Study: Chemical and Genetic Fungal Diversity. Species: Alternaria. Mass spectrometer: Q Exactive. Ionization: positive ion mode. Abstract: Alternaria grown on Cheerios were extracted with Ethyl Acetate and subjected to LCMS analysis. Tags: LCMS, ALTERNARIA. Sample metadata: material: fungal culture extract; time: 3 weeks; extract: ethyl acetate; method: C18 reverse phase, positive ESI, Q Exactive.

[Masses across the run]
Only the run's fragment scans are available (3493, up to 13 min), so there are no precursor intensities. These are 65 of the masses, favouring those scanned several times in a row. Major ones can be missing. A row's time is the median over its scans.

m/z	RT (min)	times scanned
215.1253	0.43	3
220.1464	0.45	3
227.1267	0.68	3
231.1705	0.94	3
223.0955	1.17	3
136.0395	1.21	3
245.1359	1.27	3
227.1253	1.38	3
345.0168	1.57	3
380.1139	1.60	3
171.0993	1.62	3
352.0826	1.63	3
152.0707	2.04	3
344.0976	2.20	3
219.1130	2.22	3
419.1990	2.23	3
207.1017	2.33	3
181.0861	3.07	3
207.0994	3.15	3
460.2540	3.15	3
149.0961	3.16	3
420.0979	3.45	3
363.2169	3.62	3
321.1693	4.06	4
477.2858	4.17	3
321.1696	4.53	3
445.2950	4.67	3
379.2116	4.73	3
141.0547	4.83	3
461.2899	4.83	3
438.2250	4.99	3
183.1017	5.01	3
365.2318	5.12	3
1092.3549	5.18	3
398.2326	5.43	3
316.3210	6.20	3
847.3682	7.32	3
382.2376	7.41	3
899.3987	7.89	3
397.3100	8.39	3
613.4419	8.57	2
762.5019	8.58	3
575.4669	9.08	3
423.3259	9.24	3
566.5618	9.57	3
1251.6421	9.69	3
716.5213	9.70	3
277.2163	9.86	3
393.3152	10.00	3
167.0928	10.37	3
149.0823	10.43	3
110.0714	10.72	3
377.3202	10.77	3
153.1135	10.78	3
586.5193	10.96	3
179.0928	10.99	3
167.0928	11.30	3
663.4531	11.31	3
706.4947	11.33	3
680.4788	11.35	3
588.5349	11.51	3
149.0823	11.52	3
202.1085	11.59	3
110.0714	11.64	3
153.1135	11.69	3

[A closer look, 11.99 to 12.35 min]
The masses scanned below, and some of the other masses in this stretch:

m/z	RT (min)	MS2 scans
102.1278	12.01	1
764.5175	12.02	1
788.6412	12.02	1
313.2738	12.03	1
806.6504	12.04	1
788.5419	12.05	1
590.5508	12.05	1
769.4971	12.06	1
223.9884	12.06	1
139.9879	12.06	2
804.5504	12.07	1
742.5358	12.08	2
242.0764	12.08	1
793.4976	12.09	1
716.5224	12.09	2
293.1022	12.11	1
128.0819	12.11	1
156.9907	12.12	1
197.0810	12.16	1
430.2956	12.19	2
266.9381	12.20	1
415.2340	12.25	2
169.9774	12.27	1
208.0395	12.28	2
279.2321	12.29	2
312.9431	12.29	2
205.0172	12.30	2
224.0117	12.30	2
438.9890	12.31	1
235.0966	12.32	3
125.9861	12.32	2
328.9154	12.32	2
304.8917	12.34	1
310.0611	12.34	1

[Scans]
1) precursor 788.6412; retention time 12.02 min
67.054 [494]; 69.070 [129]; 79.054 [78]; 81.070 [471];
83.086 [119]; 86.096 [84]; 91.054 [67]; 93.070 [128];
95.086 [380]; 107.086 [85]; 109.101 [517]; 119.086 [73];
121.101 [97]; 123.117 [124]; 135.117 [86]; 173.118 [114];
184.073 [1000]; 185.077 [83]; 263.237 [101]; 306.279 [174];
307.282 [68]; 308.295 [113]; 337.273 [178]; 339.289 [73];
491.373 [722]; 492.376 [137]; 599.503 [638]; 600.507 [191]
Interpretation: Small ions: 173.118 C9H17O3+, 135.117 C10H15+, 123.117 C9H15+, 121.101 C9H13+, 119.086 C9H11+, 109.101 C8H13+, 107.086 C8H11+, 95.086 C7H11+, 93.070 C7H9+, 91.054 C7H7+, 86.096 C5H12N+, 83.086 C6H11+, 81.070 C6H9+, 79.054 C6H7+, 69.070 C5H9+, 67.054 C5H7+.

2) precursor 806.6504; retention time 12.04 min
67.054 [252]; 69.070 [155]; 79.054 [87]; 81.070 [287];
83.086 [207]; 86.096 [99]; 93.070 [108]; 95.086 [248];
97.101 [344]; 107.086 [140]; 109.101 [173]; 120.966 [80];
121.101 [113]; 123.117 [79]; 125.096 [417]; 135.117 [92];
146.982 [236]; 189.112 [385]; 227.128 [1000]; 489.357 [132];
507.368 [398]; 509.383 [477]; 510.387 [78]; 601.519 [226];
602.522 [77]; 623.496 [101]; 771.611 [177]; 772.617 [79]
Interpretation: Ion formula probably C48H88NO8+.
Annotated peaks: 67.054 C5H7+; 69.070 C5H9+; 79.054 C6H7+; 81.070 C6H9+; 83.086 C6H11+; 93.070 C7H9+; 95.086 C7H11+; 97.101 C7H13+; 107.086 C8H11+; 109.101 C8H13+; 121.101 C9H13+; 123.117 C9H15+; 125.096 C8H13O+; 135.117 C10H15+; 189.112 C9H17O4+; 227.128 C12H19O4+; 489.357 C30H49O5+; 507.368 C30H51O6+; 509.383 C30H53O6+; 601.519 C39H69O4+

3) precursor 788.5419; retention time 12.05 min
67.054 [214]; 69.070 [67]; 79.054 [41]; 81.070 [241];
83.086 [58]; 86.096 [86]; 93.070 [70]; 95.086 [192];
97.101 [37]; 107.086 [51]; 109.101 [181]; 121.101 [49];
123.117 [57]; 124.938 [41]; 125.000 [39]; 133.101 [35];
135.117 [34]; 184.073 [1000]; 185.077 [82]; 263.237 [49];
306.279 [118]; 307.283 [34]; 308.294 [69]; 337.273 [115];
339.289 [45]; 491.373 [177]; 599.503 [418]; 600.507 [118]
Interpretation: Ion formula C42H79NO10P+; adduct and structure open. Confidence 0.92. Likely class: Glycerophospholipids.
Annotated peaks: 67.054 C5H7+; 69.070 C5H9+; 79.054 C6H7+; 81.070 C6H9+; 83.086 C6H11+; 93.070 C7H9+; 95.086 C7H11+; 107.086 C8H11+; 109.101 C8H13+; 121.101 C9H13+; 123.117 C9H15+; 184.073 C5H15NO4P+; 263.237 C18H31O+; 306.279 C20H36NO+; 308.294 C20H38NO+; 337.273 C21H37O3+; 339.289 C21H39O3+; 491.373 C30H51O5+; 599.503 C39H67O4+

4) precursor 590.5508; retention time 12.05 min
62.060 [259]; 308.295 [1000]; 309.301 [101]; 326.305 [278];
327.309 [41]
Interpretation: Ion C38H72NO3+, likely [M+H]+ of C38H71NO3; structure open. Confidence 0.94. Likely class: Fatty Acyls.
Ranked candidates for C38H71NO3 [M+H]+: 2-[(9Z)-octadecenoylamino]ethyl (9Z)-octadecenoate, CCCCCCCCC=CCCCCCCCC(=O)NCCOC(=O)CCCCCCCC=CCCCCCCCC, p=48%; N-(2-hydroxyethyl)-N-[(Z)-octadec-9-enoyl]octadec-9-enamide, CCCCCCCCC=CCCCCCCCC(=O)N(CCO)C(=O)CCCCCCCC=CCCCCCCCC, p=17%; other, p=35%
Annotated peaks: 62.060 C2H8NO+; 308.295 C20H38NO+; 326.305 C20H40NO2+

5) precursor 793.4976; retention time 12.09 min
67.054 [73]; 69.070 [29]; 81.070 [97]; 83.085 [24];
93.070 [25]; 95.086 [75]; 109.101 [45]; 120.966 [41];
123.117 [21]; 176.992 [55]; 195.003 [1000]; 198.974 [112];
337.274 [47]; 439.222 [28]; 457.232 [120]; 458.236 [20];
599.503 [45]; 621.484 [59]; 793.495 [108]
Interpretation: Best formula C42H75O10P as [M+Na]+; not identified further.
Annotated peaks: 67.054 C5H7+; 81.070 C6H9+; 95.086 C7H11+; 109.101 C8H13+; 176.992 C3H7NaO5P+; 195.003 C3H9NaO6P+; 337.274 C21H37O3+; 457.232 C21H39NaO7P+; 793.495 C42H75NaO10P+ (precursor)

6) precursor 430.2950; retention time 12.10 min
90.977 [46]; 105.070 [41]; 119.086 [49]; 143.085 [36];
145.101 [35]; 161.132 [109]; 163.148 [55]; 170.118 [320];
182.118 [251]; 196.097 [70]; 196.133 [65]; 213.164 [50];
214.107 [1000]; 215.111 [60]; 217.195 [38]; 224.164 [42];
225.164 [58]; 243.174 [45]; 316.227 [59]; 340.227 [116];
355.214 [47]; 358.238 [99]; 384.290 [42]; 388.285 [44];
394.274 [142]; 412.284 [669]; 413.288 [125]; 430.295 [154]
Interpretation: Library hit: CCC(C)c1c(O)c(C(=O)C2C3C(C)CC(C)CC3C=CC2C2(C)OC2C)c(O)n1C; C26H39NO4; [M+H]+.
Annotated peaks: 105.070 C8H9+; 119.086 C9H11+; 143.085 C11H11+; 145.101 C11H13+; 161.132 C12H17+; 163.148 C12H19+; 170.118 C9H16NO2+ (piece *c1c(O)c(C(C)CC)n(C)c1O); 182.118 C10H16NO2+; 196.097 C10H14NO3+ (piece *C(=O)c1c(O)c(C(C)CC)n(C)c1O); 196.133 C11H18NO2+; 213.164 C16H21+; 214.107 C10H16NO4+; 217.195 C16H25+; 224.164 C13H22NO2+; 225.164 C17H21+; 243.174 C17H23O+; 316.227 C20H30NO2+; 340.227 C22H30NO2+ (C4H10O2 lost); 358.238 C22H32NO3+ (piece *C1C=CC2CC(C)CC(C)C2C1C(=O)c1c(O)c(C(C)CC)n(C)c1O); 384.290 C25H38NO2+ (CH2O2 lost); 388.285 C24H38NO3+ (C2H2O lost); 394.274 C26H36NO2+ (2 H2O lost); 412.284 C26H38NO3+ (H2O lost); 430.295 C26H40NO4+ (precursor)

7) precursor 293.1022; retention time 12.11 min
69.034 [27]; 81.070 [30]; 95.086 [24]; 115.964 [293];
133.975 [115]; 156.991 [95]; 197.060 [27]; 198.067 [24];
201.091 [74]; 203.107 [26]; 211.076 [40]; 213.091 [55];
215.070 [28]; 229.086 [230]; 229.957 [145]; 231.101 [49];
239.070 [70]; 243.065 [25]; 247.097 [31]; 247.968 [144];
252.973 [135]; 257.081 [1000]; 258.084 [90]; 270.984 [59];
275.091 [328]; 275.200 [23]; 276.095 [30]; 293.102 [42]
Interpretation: [M+H]+ of C15H16O6. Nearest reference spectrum Altenuene, c1(O)cc(OC)cc2c1C(=O)OC1(C)CC(O)C(O)C=C21; the fit is partial, so an isomer is as likely.
Annotated peaks: 197.060 C13H9O2+; 201.091 C13H13O2+ (C2H4O4 lost); 203.107 C13H15O2+ (C2H2O4 lost); 211.076 C14H11O2+; 213.091 C14H13O2+ (CH4O4 lost); 215.070 C13H11O3+ (C2H6O3 lost); 229.086 C14H13O3+ (CH2O2 + H2O lost); 231.101 C14H15O3+ (CH2O3 lost); 239.070 C15H11O3+ (3 H2O lost); 247.097 C14H15O4+ (CH2O2 lost); 257.081 C15H13O4+ (2 H2O lost); 275.091 C15H15O5+ (H2O lost); 293.102 C15H17O6+ (precursor)

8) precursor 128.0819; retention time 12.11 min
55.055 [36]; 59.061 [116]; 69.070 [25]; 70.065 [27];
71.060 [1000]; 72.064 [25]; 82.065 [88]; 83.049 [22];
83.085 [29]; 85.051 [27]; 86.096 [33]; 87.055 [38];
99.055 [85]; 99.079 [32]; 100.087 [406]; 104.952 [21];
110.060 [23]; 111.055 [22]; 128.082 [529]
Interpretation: Ion C5H10N3O+, likely [M+H]+ of C5H9N3O; structure open. Confidence 0.98.
Annotated peaks: 59.061 C2H7N2+ (C3H3NO lost); 71.060 C3H7N2+ (C2H3NO lost); 99.055 C4H7N2O+ (CH3N lost); 100.087 C4H10N3+ (CO lost); 128.082 C5H10N3O+ (precursor)

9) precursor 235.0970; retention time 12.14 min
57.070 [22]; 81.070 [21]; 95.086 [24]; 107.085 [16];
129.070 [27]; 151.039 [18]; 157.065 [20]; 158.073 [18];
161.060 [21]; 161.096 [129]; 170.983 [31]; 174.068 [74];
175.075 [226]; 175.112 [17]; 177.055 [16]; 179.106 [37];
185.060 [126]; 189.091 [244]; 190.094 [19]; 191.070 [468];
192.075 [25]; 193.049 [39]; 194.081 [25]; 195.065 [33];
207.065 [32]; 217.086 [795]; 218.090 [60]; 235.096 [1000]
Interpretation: Ion C13H15O4+, likely [M+H]+ of C13H14O4; structure open. Confidence 0.84.
Annotated peaks: 161.096 C11H13O+ (C2H2O3 lost); 175.075 C11H11O2+ (C2H4O2 lost); 179.106 C11H15O2+ (C2O2 lost); 185.060 C12H9O2+; 189.091 C12H13O2+ (CH2O2 lost); 191.070 C11H11O3+ (C2H4O lost); 193.049 C10H9O4+ (C3H6 lost); 195.065 C10H11O4+ (C3H4 lost); 207.065 C11H11O4+ (C2H4 lost); 217.086 C13H13O3+ (H2O lost); 235.096 C13H15O4+ (precursor)

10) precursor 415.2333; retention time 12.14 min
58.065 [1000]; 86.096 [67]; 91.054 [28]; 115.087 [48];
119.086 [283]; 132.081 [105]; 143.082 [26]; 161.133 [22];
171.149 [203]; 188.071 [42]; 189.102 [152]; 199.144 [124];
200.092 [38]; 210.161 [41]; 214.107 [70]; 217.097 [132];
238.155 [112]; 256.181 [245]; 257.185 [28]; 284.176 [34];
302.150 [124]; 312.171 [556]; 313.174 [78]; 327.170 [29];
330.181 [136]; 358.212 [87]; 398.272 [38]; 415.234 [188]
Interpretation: Formula C22H30N4O4, ion [M+H]+. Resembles Tentoxin (CC(C)CC1NC(=O)C(C)N(C)C(=O)CNC(=O)C(=Cc2ccccc2)N(C)C1=O) but not peak for peak; possibly an isomer.
Annotated peaks: 58.065 C3H8N+; 86.096 C5H12N+; 91.054 C7H7+; 115.087 C5H11N2O+; 132.081 C9H10N+; 143.082 C6H11N2O2+; 171.149 C9H19N2O+; 188.071 C11H10NO2+; 189.102 C11H13N2O+; 199.144 C10H19N2O2+; 210.161 C11H20N3O+; 217.097 C12H13N2O2+; 238.155 C12H20N3O2+; 256.181 C16H22N3+; 284.176 C17H22N3O+; 302.150 C16H20N3O3+; 312.171 C18H22N3O2+; 327.170 C19H23N2O3+ (C3H8N2O lost); 330.181 C18H24N3O3+ (C4H7NO lost); 358.212 C20H28N3O3+ (C2H3NO lost); 415.234 C22H31N4O4+ (precursor)

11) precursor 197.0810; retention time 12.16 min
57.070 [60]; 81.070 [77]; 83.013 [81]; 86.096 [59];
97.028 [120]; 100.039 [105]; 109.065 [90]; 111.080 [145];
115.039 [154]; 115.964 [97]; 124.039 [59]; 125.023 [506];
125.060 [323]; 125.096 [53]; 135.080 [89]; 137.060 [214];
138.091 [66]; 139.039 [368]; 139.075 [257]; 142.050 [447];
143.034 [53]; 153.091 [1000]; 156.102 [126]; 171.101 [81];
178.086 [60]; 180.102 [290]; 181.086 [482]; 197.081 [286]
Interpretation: Ion formula C10H13O4+; adduct and structure open. Confidence 0.99.
Annotated peaks: 57.070 C4H9+; 81.070 C6H9+; 83.013 C4H3O2+; 97.028 C5H5O2+; 109.065 C7H9O+ (C3H4O3 lost); 111.080 C7H11O+ (C3H2O3 lost); 115.039 C5H7O3+ (C5H6O lost); 125.023 C6H5O3+ (C4H8O lost); 125.060 C7H9O2+ (C3H4O2 lost); 125.096 C8H13O+ (C2O3 lost); 135.080 C9H11O+ (CH2O3 lost); 137.060 C8H9O2+ (C2H4O2 lost); 139.039 C7H7O3+ (C3H6O lost); 139.075 C8H11O2+ (C2H2O2 lost); 143.034 C6H7O4+ (C4H6 lost); 153.091 C9H13O2+ (CO2 lost); 197.081 C10H13O4+ (precursor)

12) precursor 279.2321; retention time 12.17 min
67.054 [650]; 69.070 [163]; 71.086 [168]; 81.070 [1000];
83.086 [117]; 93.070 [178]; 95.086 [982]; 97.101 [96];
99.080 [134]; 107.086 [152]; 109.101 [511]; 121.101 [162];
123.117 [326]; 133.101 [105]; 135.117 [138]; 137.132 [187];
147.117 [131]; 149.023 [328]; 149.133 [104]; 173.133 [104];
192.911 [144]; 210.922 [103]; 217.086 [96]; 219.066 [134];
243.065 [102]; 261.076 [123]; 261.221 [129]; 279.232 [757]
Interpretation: Ion formula C18H31O2+; adduct and structure open. May be an in-source fragment. Confidence 1.00.
Annotated peaks: 67.054 C5H7+; 69.070 C5H9+; 71.086 C5H11+; 81.070 C6H9+; 83.086 C6H11+; 93.070 C7H9+; 95.086 C7H11+; 97.101 C7H13+; 99.080 C6H11O+; 107.086 C8H11+; 109.101 C8H13+; 121.101 C9H13+; 123.117 C9H15+; 133.101 C10H13+; 135.117 C10H15+; 137.132 C10H17+; 147.117 C11H15+; 149.133 C11H17+; 261.221 C18H29O+ (H2O lost); 279.232 C18H31O2+ (precursor)

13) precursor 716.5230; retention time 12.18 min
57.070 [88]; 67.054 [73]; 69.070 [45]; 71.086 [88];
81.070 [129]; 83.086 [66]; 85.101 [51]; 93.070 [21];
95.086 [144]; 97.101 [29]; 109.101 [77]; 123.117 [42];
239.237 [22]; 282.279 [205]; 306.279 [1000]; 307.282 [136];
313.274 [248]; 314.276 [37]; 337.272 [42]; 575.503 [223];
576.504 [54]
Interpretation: Lipid PE 34:2 (C39H74NO8P, [M+H]+); chains and positions are not fixed. Confidence 0.95.
Annotated peaks: 57.070 C4H9+; 67.054 C5H7+; 69.070 C5H9+; 71.086 C5H11+; 81.070 C6H9+; 83.086 C6H11+; 85.101 C6H13+; 95.086 C7H11+; 109.101 C8H13+; 123.117 C9H15+; 282.279 C18H36NO+; 306.279 C20H36NO+; 313.274 C19H37O3+; 575.503 C37H67O4+

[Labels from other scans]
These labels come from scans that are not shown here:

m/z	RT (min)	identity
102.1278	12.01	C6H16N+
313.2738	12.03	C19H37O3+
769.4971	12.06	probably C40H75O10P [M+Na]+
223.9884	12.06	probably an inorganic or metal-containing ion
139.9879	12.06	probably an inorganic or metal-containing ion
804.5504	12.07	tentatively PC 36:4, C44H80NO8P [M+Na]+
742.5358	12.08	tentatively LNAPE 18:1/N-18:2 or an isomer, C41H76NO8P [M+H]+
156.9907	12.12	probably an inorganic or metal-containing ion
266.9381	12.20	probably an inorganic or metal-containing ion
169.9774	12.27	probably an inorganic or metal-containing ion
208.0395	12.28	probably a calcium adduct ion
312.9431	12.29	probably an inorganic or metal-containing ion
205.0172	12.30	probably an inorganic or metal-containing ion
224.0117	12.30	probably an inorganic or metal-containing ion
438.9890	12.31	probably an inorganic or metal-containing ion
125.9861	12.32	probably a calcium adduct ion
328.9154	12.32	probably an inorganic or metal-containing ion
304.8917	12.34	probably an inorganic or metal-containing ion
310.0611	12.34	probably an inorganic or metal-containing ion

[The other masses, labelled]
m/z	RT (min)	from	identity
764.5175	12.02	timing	probably [M+Na]+ of the molecule that gives 742.5358 (tentatively LNAPE 18:1/N-18:2 or an isomer)
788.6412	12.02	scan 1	not assigned
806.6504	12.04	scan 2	tentatively C48H88NO8+
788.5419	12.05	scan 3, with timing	probably [M+NH4]+ of the molecule that gives 793.4976 (C42H75O10P)
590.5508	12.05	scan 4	probably C38H71NO3 [M+H]+
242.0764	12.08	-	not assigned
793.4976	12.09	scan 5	probably C42H75O10P [M+Na]+
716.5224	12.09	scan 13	PE 34:2, C39H74NO8P [M+H]+
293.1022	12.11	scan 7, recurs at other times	tentatively Altenuene or an isomer, C15H16O6 [M+H]+ (perhaps background, or a peak's tail)
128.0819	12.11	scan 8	probably C5H9N3O [M+H]+
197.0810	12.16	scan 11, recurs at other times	C10H13O4+ (perhaps background, or a peak's tail)
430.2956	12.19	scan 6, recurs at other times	putatively CCC(C)c1c(O)c(C(=O)C2C3C(C)CC(C)CC3C=CC2C2(C)OC2C)c(O)n1C, C26H39NO4 [M+H]+ (perhaps background, or a peak's tail)
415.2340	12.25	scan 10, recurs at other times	tentatively Tentoxin or an isomer, C22H30N4O4 [M+H]+ (perhaps background, or a peak's tail)
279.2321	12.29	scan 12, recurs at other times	C18H31O2+ (perhaps background, or a peak's tail)
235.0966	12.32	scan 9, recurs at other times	probably C13H14O4 [M+H]+ (perhaps background, or a peak's tail)

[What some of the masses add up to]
- At 12.08 min, 2 masses probably come from one molecule, tentatively LNAPE 18:1/N-18:2 or an isomer (C41H76NO8P): 742.5358 [M+H]+ and 764.5175 [M+Na]+.
- At 12.09 min, 2 masses probably come from one molecule, C42H75O10P: 793.4976 [M+Na]+ and 788.5419 [M+NH4]+.